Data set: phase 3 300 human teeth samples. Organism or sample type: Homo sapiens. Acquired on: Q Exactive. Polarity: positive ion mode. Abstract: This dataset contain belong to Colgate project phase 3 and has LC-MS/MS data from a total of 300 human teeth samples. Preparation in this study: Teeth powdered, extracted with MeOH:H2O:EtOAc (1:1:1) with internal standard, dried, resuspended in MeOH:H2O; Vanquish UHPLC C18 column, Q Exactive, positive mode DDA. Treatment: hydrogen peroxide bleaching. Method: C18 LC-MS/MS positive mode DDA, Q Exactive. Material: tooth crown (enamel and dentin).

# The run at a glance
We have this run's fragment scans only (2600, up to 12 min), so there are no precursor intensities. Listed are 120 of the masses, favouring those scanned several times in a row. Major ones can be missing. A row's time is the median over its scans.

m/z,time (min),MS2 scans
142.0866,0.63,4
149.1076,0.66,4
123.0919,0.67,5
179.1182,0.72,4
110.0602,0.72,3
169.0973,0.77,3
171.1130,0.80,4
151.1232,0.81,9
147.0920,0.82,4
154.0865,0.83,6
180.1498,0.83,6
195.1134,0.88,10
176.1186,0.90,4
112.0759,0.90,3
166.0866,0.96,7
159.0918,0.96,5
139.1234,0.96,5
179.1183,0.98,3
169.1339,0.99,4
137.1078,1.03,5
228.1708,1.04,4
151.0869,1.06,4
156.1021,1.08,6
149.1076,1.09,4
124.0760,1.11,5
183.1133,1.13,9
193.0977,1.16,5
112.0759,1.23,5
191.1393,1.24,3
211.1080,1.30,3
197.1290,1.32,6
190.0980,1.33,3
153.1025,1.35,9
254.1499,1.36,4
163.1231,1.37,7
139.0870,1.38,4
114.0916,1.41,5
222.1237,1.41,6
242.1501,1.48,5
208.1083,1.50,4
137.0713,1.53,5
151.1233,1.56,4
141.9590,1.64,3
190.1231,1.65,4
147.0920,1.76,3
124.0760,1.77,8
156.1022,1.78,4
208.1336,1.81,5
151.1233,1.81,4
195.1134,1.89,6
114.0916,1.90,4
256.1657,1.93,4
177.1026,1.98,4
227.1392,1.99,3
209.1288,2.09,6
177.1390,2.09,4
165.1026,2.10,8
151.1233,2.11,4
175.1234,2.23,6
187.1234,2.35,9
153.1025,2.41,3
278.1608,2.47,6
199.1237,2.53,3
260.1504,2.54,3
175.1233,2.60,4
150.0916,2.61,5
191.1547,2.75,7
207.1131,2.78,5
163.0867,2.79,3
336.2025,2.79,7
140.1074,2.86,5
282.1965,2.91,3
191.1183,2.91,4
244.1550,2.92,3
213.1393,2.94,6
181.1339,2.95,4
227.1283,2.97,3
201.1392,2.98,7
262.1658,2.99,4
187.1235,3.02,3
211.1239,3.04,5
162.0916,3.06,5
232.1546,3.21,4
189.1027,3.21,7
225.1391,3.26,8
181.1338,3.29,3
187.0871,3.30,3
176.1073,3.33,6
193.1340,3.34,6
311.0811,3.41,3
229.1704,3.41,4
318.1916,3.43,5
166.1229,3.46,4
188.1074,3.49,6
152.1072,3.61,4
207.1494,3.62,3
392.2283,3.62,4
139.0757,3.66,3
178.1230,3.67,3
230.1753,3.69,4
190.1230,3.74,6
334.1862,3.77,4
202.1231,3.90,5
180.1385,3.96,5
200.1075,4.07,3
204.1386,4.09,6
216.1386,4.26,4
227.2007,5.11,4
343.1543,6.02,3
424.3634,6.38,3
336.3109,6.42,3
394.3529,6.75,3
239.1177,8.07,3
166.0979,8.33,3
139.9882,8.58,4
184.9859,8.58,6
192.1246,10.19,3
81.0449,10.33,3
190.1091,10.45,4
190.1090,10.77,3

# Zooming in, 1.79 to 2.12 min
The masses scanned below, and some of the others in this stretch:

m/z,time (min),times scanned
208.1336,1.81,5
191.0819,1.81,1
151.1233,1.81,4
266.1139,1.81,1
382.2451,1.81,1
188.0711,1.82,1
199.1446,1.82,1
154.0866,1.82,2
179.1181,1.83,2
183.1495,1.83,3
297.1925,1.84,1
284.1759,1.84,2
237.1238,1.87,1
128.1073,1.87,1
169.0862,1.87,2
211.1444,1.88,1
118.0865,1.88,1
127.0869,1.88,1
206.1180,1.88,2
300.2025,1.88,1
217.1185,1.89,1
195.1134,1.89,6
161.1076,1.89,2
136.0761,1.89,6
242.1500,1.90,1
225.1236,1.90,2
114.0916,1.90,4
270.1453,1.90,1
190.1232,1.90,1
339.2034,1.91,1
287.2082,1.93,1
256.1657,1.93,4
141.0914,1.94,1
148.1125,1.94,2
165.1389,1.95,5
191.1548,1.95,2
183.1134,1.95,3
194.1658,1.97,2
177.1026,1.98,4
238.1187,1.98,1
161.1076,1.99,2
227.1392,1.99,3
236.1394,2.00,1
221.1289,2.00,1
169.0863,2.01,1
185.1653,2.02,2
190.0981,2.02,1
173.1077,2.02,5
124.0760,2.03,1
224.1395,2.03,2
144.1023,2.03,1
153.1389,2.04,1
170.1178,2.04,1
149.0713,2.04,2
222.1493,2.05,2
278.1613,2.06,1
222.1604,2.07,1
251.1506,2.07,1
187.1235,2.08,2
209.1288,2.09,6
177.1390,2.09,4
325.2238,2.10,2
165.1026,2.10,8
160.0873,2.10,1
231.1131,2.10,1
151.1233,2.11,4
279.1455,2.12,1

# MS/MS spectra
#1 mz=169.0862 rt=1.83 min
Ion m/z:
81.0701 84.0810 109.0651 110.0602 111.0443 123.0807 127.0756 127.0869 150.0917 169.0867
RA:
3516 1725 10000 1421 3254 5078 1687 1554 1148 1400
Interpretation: Precursor loses C2H2O to 127.0756, CH2O2 to 123.0807, C2H4O2 to 109.0651. Low-mass fragments fit 127.0756 C7H11O2+, 123.0807 C8H11O+, 111.0443 C6H7O2+, 109.0651 C7H9O+, 81.0701 C6H9+.

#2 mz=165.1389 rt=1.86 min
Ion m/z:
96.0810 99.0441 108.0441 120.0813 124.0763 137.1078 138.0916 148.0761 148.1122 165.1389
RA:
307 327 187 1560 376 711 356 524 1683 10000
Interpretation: Precursor loses NH3 to 148.1122, C2H4 to 137.1078, C2H7N to 120.0813. Fragments: 148.1122 C10H14N+, 137.1078 C8H13N2+, 120.0813 C8H10N+. Ion formula probably C10H17N2+. (p = 0.87)

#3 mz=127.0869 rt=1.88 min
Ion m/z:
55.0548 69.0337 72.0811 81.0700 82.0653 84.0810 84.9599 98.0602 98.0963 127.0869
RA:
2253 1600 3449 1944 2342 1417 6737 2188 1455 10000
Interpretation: Precursor loses HNCO to 84.0810, CH3NO to 82.0653. Ion formula probably C6H11N2O+. (p = 0.63)

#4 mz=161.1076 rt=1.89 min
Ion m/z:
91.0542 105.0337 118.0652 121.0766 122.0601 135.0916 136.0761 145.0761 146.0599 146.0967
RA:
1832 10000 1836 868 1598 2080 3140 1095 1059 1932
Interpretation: Ion formula probably C10H13N2+. This scan alone may not settle the call. Some main peaks are unassigned, so the spectrum may be mixed.

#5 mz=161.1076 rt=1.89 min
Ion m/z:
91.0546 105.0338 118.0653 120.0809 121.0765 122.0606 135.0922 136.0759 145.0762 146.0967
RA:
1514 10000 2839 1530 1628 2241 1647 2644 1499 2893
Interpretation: Ion formula probably C10H13N2+. This scan alone may not settle the call. Some main peaks are unassigned, so the spectrum may be mixed.

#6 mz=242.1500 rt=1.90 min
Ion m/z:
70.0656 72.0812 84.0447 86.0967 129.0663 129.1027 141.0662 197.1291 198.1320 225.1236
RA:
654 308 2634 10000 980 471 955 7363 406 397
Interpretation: Precursor loses CH3NO to 197.1291. Fragment formulas: 197.1291 C10H17N2O2+, 86.0967 C5H12N+. [M+H]+ of C11H19N3O3; a weak lead is CC(C)CC1NC(=O)C(CCC(N)=O)NC1=O or something close to it. (p = 0.51)

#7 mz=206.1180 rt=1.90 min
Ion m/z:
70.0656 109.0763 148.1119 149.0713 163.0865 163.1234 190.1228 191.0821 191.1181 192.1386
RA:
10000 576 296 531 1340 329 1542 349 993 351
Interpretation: Ion formula probably C12H16NO2+. (p = 0.55).
Ranked candidates for C12H15NO2 [M+H]+: (3-methylphenyl) pyrrolidine-2-carboxylate, Cc1cccc(OC(=O)C2CCCN2)c1, p=0.27; (4-methylphenyl) pyrrolidine-2-carboxylate, Cc1ccc(OC(=O)C2CCCN2)cc1, p=0.05; something else, p=0.68

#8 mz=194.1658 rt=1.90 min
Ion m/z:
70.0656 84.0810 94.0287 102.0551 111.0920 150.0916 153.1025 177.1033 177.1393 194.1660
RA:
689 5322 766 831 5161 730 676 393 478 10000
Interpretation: Ion formula probably C11H20N3+. (p = 0.75)

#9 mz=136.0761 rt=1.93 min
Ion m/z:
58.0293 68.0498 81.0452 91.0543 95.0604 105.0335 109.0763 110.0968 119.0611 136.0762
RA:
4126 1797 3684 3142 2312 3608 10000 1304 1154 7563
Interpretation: Precursor loses CH5N to 105.0335, CH3NO to 91.0543, C6H6 to 58.0293. Composition C8H10NO+; not identified further.

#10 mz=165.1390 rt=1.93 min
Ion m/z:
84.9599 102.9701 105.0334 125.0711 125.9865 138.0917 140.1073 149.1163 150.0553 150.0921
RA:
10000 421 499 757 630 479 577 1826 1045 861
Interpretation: Composition C10H17N2+; not identified further. This scan alone may not settle the call. Some main peaks are unassigned, so the spectrum may be mixed.

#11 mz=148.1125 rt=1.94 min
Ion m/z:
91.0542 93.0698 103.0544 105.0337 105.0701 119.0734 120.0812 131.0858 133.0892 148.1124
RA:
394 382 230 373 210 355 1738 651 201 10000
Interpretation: Peaks explained: 131.0858 C10H11+, 120.0812 C8H10N+, 93.0698 C7H9+, 91.0542 C7H7+. Composition C10H14N+; not identified further. (p = 1.00)

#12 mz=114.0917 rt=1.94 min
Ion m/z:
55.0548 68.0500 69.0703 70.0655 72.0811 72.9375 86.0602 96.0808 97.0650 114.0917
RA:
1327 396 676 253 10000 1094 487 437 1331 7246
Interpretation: Composition C6H12NO+; not identified further. (p = 0.99)

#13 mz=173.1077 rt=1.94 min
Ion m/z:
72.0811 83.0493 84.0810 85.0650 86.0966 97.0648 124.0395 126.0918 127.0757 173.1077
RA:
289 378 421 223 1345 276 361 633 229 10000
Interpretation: Ion formula probably C11H13N2+.

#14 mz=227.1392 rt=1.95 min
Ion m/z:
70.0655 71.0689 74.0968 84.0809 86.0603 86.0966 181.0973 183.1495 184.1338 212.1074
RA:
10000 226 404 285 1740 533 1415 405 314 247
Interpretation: Likely formula C11H18N2O3 ([M+H]+, ion C11H19N2O3+). (p = 0.92)

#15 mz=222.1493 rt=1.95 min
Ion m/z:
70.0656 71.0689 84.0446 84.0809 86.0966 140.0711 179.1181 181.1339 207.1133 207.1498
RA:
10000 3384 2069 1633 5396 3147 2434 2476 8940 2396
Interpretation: Composition C13H20NO2+; not identified further. This scan alone may not settle the call. (p = 0.97)

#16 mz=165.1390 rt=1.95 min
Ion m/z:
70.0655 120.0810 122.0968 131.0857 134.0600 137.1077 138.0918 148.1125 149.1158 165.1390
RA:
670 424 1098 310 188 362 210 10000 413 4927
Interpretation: Composition C10H17N2+; not identified further. (p = 1.00)

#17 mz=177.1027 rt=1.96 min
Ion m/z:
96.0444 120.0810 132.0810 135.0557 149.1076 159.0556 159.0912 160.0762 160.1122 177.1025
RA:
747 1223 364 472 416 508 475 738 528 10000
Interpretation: Assigned ions: 160.0762 C10H10NO+, 159.0912 C10H11N2+, 120.0810 C8H10N+, 96.0444 C5H6NO+. Composition C10H13N2O+; not identified further. (p = 0.98)

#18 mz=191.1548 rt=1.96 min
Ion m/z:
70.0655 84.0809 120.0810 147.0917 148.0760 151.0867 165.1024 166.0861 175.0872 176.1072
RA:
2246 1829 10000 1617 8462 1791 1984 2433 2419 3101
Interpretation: Ion formula probably C12H19N2+. This scan alone may not settle the call. Some main peaks are unassigned, so the spectrum may be mixed.

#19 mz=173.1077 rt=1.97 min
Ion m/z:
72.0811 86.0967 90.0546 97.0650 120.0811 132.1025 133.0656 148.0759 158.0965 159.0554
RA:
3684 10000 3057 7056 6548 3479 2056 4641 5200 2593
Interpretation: Ion formula probably C11H13N2+. This scan alone may not settle the call.

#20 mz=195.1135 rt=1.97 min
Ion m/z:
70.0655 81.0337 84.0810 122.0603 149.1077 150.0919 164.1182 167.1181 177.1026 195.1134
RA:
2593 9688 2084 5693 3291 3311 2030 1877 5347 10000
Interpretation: Precursor loses H2O to 177.1026, CO to 167.1181, CH3NO to 150.0919, CH2O2 to 149.1077. Peaks explained: 177.1026 C10H13N2O+, 122.0603 C7H8NO+, 81.0337 C5H5O+. Likely formula C10H14N2O2 ([M+H]+, ion C10H15N2O2+). (p = 0.85)

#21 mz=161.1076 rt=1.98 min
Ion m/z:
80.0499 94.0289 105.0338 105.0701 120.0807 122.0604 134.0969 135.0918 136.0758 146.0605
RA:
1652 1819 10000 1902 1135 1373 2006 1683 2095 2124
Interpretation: Precursor loses HCN to 134.0969. Assigned ions: 135.0918 C8H11N2+, 134.0969 C9H12N+, 120.0807 C8H10N+, 105.0701 C8H9+, 80.0499 C5H6N+. Ion formula probably C10H13N2+. Some main peaks are unassigned, so the spectrum may be mixed.

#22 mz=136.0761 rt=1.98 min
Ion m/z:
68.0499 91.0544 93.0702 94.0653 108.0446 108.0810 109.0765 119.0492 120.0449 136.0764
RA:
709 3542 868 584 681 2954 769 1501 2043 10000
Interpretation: Composition C8H10NO+; not identified further. (p = 1.00)

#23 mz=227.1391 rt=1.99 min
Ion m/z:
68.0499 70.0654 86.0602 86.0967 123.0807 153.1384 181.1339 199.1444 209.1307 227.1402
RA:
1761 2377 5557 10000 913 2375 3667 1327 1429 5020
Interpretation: Likely formula C11H18N2O3 ([M+H]+, ion C11H19N2O3+). (p = 0.94).
Ranked candidates for C11H18N2O3 [M+H]+: CC(C)CC1NC(=O)C2C(O)CCN2C1=O, p=0.27; cyclo(L-Leu-L-4-Hyp), CC(C)CC1NC(=O)C2CC(O)CN2C1=O, p=0.12; cyclo(2-Hydroxy-Pro-Leu), CC(C)CC1NC(=O)C2(O)CCCN2C1=O, p=0.09; CCC(C)C1NC(=O)C2C(O)CCN2C1=O, p=0.06; CC(C)CC1N=C(O)C2CCC(O)N2C1=O, p=0.06; something else, p=0.40

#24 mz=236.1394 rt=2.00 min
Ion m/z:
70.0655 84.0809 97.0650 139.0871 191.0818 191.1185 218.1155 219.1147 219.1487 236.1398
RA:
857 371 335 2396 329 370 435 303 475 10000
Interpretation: Precursor loses CH3NO to 191.1185, C2H7N to 191.0818. Likely formula C12H17N3O2 ([M+H]+, ion C12H18N3O2+). (p = 0.80)

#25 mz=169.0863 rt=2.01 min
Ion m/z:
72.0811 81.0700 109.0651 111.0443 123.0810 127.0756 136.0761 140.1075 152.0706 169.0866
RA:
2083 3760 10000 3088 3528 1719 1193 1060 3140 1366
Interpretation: Fragments: 123.0810 C8H11O+, 111.0443 C6H7O2+, 109.0651 C7H9O+, 81.0700 C6H9+. Likely formula C9H12O3 ([M+H]+, ion C9H13O3+). (p = 0.91).
Ranked candidates for C9H12O3 [M+H]+: 3-methyl-2-(3-oxobutyl)-2H-furan-5-one, CC(=O)CCC1OC(=O)C=C1C, p=0.40; 3,5-dimethyl-5-(2-oxopropyl)furan-2-one, CC(=O)CC1(C)C=C(C)C(=O)O1, p=0.10; CC(=O)CCC1=C(C)COC1=O (in silico), p=0.05; something else, p=0.45

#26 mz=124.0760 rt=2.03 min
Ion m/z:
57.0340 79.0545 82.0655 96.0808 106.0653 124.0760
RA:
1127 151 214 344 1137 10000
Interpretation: Composition C7H10NO+; not identified further. (p = 0.99)

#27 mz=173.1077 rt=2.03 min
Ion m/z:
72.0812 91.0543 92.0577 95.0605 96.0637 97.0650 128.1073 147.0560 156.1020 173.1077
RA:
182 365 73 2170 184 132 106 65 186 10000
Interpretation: Composition C11H13N2+; not identified further. (p = 0.99)

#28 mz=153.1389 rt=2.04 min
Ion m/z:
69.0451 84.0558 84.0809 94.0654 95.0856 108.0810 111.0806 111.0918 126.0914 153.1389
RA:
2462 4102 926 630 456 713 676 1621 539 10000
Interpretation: Precursor loses C3H6 to 111.0918, C2H7N to 108.0810, C3H9N to 94.0654. Ion formula probably C9H17N2+. This scan alone may not settle the call. (p = 0.90)

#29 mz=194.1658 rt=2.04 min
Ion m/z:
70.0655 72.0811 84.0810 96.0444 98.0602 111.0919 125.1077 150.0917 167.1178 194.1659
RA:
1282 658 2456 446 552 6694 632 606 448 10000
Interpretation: Ion formula probably C11H20N3+. (p = 0.75)

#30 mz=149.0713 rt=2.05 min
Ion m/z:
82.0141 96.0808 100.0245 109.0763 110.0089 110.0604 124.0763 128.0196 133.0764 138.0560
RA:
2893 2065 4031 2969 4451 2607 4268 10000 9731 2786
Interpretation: Composition C8H9N2O+; not identified further. This scan alone may not settle the call. Some main peaks are unassigned, so the spectrum may be mixed.

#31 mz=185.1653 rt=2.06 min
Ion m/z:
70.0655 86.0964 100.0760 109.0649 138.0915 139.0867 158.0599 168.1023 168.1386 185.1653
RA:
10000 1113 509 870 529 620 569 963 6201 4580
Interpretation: Composition C10H21N2O+; not identified further. (p = 0.97)

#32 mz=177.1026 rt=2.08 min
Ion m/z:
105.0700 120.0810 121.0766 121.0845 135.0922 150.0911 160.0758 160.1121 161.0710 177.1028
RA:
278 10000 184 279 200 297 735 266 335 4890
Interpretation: Peaks explained: 160.0758 C10H10NO+, 120.0810 C8H10N+. Composition C10H13N2O+; not identified further. (p = 0.99)

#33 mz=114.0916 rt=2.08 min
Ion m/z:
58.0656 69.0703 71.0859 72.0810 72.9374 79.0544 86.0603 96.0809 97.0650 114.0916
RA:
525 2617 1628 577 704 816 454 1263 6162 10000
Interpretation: Likely formula C6H11NO ([M+H]+, ion C6H12NO+). (p = 0.89)

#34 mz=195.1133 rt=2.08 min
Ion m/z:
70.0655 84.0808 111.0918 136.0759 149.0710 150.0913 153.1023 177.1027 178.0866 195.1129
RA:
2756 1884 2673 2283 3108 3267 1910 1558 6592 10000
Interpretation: Peaks explained: 178.0866 C10H12NO2+, 150.0913 C9H12NO+, 149.0710 C8H9N2O+. Composition C10H15N2O2+; not identified further. (p = 0.98)

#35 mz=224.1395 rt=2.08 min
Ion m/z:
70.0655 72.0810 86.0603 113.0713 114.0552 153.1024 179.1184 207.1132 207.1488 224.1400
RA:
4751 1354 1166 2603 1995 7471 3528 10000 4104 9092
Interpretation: Peaks explained: 207.1132 C11H15N2O2+, 153.1024 C8H13N2O+, 70.0655 C4H8N+. Composition C11H18N3O2+; not identified further. (p = 0.97)

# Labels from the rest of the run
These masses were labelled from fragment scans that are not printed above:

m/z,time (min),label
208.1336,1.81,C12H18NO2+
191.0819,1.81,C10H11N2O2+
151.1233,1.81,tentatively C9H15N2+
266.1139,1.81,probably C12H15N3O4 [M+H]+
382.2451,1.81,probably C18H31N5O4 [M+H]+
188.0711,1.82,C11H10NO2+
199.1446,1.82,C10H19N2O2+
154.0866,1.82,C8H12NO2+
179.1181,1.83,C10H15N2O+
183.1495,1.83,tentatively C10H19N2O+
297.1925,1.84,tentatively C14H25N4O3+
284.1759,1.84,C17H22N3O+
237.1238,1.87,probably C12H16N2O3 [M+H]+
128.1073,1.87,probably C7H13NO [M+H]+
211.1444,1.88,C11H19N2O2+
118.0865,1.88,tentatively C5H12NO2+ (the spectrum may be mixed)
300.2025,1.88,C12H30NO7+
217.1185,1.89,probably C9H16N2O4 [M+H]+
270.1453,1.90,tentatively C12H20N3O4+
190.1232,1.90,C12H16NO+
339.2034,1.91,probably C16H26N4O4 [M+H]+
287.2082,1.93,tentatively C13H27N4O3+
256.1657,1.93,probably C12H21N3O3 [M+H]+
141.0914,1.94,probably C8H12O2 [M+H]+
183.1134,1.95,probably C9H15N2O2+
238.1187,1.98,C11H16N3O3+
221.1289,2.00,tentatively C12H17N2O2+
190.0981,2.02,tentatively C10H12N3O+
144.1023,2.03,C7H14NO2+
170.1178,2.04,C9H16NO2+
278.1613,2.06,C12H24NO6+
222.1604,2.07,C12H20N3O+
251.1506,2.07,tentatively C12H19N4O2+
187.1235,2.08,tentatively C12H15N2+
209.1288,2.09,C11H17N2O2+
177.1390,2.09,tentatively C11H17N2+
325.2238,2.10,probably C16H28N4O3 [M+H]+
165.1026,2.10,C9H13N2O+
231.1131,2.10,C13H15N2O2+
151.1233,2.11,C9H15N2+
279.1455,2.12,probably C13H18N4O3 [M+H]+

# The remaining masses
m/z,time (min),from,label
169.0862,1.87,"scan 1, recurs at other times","unassigned (perhaps background, or a peak's tail)"
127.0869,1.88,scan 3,tentatively C6H11N2O+
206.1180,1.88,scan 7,tentatively C12H16NO2+
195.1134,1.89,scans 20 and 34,probably C10H14N2O2 [M+H]+
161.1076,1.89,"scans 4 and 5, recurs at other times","tentatively C10H13N2+ (the spectrum may be mixed) (perhaps background, or a peak's tail)"
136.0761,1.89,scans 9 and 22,probably C8H10NO+
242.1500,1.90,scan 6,"tentatively CC(C)CC1NC(=O)C(CCC(N)=O)NC1=O or an isomer, C11H19N3O3 [M+H]+"
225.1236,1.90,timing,probably [M+H-NH3]+ of the molecule that gives 242.1500 (tentatively CC(C)CC1NC(=O)C(CCC(N)=O)NC1=O or an isomer)
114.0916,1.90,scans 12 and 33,probably C6H11NO [M+H]+
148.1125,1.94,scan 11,C10H14N+
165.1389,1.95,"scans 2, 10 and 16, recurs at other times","tentatively C10H17N2+ (perhaps background, or a peak's tail)"
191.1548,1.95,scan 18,tentatively C12H19N2+ (the spectrum may be mixed)
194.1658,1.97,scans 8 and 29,tentatively C11H20N3+
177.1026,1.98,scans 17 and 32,C10H13N2O+
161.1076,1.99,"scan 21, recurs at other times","tentatively C10H13N2+ (the spectrum may be mixed) (perhaps background, or a peak's tail)"
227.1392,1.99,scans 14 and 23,probably C11H18N2O3 [M+H]+
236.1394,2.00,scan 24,probably C12H17N3O2 [M+H]+
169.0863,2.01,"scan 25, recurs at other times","probably C9H12O3 [M+H]+ (perhaps background, or a peak's tail)"
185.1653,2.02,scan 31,C10H21N2O+
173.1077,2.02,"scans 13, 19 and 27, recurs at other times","tentatively C11H13N2+ (perhaps background, or a peak's tail)"
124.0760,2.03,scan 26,C7H10NO+
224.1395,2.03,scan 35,C11H18N3O2+
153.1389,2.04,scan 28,tentatively C9H17N2+
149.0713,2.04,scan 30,probably C8H9N2O+ (the spectrum may be mixed)
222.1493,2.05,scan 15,probably C13H20NO2+
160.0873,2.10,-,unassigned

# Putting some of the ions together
- At 1.90 min, 2 masses probably come from one molecule, tentatively CC(C)CC1NC(=O)C(CCC(N)=O)NC1=O or an isomer (C11H19N3O3): 242.1500 [M+H]+ and 225.1236 [M+H-NH3]+.